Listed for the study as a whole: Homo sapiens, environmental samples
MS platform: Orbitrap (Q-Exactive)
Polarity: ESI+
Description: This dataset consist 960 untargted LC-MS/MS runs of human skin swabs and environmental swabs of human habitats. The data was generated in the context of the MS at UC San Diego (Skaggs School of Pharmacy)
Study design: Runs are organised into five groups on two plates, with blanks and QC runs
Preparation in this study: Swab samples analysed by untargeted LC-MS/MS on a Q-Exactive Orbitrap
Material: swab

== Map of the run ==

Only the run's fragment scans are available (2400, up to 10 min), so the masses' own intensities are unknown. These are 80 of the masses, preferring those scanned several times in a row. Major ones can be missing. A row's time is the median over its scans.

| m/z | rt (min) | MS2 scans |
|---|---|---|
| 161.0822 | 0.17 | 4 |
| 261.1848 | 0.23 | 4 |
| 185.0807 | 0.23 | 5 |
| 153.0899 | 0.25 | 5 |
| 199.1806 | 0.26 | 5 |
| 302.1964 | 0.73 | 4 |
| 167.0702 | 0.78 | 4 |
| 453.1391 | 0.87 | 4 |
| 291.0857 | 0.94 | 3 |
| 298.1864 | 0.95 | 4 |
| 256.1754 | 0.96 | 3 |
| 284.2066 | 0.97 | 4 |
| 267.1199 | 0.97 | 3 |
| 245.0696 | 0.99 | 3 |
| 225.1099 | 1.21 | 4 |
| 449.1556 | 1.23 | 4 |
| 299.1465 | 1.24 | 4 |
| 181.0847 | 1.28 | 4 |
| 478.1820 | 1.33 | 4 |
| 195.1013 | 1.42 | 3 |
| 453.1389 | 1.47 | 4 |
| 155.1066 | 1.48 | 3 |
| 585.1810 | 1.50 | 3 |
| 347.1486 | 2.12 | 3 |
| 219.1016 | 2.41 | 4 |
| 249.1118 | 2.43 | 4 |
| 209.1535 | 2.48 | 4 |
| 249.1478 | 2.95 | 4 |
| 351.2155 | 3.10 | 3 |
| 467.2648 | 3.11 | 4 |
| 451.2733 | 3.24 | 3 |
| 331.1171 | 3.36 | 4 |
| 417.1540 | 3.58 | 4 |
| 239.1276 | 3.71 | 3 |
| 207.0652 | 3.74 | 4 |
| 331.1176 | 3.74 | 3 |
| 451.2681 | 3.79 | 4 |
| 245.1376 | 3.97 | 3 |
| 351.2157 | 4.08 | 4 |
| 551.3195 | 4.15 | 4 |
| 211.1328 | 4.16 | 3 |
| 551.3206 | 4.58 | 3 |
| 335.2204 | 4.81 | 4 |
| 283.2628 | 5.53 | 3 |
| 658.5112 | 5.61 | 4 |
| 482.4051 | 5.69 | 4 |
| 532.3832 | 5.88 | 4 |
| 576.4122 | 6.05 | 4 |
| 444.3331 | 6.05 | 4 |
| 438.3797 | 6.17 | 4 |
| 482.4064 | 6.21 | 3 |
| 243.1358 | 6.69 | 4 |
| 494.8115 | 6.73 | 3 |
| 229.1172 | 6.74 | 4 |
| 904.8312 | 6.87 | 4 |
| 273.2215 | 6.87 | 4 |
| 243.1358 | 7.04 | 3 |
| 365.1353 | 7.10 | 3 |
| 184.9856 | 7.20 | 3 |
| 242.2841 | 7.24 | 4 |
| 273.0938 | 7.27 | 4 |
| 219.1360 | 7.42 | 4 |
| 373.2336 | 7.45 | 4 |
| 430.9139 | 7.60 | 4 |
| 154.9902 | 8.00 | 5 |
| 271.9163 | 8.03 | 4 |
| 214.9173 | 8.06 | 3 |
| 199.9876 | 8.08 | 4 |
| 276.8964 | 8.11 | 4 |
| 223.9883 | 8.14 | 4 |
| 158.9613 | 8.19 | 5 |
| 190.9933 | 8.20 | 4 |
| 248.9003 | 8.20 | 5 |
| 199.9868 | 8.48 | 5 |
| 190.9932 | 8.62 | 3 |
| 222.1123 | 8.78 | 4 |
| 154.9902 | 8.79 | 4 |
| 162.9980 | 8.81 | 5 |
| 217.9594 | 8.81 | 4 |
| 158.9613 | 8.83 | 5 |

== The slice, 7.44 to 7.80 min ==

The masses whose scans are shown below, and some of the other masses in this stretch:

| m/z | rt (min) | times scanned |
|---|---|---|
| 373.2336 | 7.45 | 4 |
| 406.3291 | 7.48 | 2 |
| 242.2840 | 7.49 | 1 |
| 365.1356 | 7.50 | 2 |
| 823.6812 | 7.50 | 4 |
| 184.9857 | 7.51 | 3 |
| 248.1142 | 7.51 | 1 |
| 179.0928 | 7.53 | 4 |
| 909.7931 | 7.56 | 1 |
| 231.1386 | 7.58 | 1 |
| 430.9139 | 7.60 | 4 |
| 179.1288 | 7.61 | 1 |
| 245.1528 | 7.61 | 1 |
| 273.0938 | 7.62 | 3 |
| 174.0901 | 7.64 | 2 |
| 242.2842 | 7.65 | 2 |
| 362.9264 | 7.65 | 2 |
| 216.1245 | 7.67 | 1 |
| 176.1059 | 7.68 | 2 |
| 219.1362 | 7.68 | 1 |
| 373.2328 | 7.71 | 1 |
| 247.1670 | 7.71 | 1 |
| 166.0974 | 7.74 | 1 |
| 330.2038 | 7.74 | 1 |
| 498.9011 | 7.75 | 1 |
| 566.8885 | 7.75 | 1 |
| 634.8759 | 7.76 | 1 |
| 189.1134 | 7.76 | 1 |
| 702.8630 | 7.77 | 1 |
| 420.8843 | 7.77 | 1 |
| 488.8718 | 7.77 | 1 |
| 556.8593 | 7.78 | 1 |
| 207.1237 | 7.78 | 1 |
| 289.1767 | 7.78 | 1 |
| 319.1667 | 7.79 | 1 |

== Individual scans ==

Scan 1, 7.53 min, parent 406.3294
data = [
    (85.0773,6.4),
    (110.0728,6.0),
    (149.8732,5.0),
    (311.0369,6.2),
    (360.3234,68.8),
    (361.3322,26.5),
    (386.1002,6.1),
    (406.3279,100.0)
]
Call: C23H45NNaO3+; most likely C23H45NO3 as [M+Na]+. No structure assigned. This scan alone may not settle the call. (p = 0.70).
Possible structures for C23H45NO3 [M+Na]+ (probability):
  Serinolamide A, CCCCCCCCCCCCCC=CCCC(=O)N(C)C(CO)COC 26%
  11-(dodecanoylamino)undecanoic acid, CCCCCCCCCCCC(=O)NCCCCCCCCCCC(=O)O 3%
  not listed 71%
Fragment ions:
  m/z 360.3234 C22H43NNaO+ (CH2O2 lost)
  m/z 406.3279 C23H45NNaO3+ (precursor)

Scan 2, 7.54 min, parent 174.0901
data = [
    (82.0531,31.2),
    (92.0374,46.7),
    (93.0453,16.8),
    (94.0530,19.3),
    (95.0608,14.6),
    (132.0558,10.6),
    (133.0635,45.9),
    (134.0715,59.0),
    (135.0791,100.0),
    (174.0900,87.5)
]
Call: By mass alone: 134.0715 C7H8N3+, 132.0558 C7H6N3+. No confident formula. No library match.

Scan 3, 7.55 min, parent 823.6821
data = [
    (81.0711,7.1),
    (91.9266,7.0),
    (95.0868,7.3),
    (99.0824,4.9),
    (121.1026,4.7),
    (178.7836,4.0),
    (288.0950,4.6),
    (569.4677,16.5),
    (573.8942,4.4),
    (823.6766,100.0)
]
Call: Ion formula probably C53H91O6+. This scan alone may not settle the call.

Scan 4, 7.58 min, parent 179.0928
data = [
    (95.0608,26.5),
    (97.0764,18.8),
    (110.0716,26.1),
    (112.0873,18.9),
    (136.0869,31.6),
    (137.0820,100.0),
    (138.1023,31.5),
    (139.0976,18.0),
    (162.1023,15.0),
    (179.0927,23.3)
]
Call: C8H11N4O+; most likely C8H10N4O as [M+H]+. No structure assigned. (p = 0.82).
Fragment ions:
  m/z 95.0608 C5H7N2+ (C3H4N2O lost)
  m/z 97.0764 C5H9N2+ (C3H2N2O lost)
  m/z 110.0716 C5H8N3+ (C3H3NO lost)
  m/z 112.0873 C5H10N3+ (C3HNO lost)
  m/z 136.0869 C7H10N3+ (HNCO lost)
  m/z 137.0820 C6H9N4+ (C2H2O lost)
  m/z 179.0927 C8H11N4O+ (precursor)

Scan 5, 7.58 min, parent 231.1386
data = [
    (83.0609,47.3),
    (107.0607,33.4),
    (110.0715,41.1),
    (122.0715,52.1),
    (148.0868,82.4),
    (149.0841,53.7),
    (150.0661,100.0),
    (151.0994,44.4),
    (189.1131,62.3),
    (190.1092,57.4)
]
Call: By mass alone: 110.0715 C5H8N3+, 83.0609 C4H7N2+. Commonly read as 110.0715 (histidine immonium), though other structures fit. No confident formula. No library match.

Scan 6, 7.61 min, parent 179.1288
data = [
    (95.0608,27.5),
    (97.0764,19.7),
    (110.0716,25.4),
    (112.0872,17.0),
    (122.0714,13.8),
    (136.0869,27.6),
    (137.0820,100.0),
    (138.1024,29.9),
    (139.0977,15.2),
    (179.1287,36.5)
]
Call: Ion formula C9H15N4+; adduct and structure open. This scan alone may not settle the call. (p = 0.95).
Fragment ions:
  m/z 95.0608 C5H7N2+ (C4H8N2 lost)
  m/z 97.0764 C5H9N2+ (C4H6N2 lost)
  m/z 110.0716 C5H8N3+ (C4H7N lost)
  m/z 112.0872 C5H10N3+ (C4H5N lost)
  m/z 122.0714 C6H8N3+ (C3H7N lost)
  m/z 136.0869 C7H10N3+ (C2H5N lost)
  m/z 137.0820 C6H9N4+ (C3H6 lost)
  m/z 138.1024 C7H12N3+ (C2H3N lost)
  m/z 139.0977 C6H11N4+ (C3H4 lost)
  m/z 179.1287 C9H15N4+ (precursor)

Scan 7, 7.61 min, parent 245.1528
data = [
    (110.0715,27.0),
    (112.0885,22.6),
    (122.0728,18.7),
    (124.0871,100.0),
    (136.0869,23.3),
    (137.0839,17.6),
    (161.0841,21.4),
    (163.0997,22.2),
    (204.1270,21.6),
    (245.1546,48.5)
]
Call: By mass alone: 136.0869 C7H10N3+, 124.0871 C6H10N3+, 110.0715 C5H8N3+. Commonly read as 110.0715 (histidine immonium), though other structures fit. No confident formula. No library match.

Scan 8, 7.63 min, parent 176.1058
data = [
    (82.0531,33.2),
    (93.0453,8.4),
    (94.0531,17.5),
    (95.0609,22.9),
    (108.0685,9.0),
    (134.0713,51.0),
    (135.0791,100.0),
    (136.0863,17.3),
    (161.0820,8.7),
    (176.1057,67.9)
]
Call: By mass alone: 161.0820 C8H9N4+, 134.0713 C7H8N3+. No confident formula. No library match.

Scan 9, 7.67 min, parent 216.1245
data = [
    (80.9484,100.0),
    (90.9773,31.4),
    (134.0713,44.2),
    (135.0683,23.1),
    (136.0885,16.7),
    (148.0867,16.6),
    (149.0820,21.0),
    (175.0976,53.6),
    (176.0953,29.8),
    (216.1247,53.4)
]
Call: Ion formula C11H14N5+; adduct and structure open. Another ion of the same compound would help confirm this.

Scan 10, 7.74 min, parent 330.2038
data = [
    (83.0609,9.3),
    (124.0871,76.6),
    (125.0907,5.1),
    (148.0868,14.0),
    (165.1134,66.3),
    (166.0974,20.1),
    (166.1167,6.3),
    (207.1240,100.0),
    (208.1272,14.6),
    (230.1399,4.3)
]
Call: By mass alone: 166.0974 C8H12N3O+, 165.1134 C8H13N4+, 124.0871 C6H10N3+, 83.0609 C4H7N2+. No confident formula. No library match.

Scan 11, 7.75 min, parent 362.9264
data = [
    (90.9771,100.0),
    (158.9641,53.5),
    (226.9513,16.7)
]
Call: Reads as salt cluster ion. (p = 0.94)

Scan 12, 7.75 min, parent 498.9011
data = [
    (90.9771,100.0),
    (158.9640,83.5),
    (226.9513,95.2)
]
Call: Reads as salt cluster ion. (p = 0.96)

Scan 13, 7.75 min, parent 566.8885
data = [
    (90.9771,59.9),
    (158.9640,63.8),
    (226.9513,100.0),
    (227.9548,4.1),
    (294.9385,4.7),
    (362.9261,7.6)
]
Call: Reads as salt cluster ion. (p = 0.80)

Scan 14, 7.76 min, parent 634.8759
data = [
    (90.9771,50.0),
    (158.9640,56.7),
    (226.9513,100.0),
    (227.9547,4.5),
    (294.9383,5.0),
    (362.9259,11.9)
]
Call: Reads as salt cluster ion. (p = 0.80)

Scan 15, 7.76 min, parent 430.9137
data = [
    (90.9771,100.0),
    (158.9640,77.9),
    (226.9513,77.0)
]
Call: Reads as salt cluster ion. (p = 0.84)

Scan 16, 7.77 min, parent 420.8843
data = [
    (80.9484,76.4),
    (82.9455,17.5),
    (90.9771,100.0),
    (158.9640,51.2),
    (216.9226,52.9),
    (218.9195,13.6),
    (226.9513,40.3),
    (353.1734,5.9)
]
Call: Reads as inorganic or metal-containing ion. (p = 0.80)

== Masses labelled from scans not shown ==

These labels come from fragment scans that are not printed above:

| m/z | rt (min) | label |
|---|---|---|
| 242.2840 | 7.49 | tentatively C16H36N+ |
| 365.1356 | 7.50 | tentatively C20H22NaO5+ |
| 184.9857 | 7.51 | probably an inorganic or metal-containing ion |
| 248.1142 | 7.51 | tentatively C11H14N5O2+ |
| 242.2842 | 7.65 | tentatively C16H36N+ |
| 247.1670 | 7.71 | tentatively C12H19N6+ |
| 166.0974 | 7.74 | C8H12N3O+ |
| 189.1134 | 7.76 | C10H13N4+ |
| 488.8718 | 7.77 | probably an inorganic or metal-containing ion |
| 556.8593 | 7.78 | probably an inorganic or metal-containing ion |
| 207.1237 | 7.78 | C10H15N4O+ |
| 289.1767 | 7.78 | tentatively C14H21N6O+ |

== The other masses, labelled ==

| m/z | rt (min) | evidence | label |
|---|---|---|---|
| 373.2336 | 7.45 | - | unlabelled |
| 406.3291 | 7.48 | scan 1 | probably C23H45NO3 [M+Na]+ |
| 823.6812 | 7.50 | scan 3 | tentatively C53H91O6+ |
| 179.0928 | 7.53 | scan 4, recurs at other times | probably C8H10N4O [M+H]+ (perhaps background, or a peak's tail) |
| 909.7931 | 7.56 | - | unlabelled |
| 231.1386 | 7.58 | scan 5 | unlabelled |
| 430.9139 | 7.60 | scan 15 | probably a salt cluster ion |
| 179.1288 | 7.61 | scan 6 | probably C9H15N4+ |
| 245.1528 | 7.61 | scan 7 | unlabelled |
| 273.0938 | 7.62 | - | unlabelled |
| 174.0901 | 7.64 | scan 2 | unlabelled |
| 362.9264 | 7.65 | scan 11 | probably a salt cluster ion |
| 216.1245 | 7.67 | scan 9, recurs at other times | probably C11H14N5+ (perhaps background, or a peak's tail) |
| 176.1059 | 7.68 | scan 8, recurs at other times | unlabelled (perhaps background, or a peak's tail) |
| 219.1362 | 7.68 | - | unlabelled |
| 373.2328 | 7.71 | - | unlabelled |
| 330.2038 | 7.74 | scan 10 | unlabelled |
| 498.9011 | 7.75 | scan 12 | probably a salt cluster ion |
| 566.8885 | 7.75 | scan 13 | probably a salt cluster ion |
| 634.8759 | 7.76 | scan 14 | probably a salt cluster ion |
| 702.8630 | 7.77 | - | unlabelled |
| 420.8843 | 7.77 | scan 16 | probably an inorganic or metal-containing ion |
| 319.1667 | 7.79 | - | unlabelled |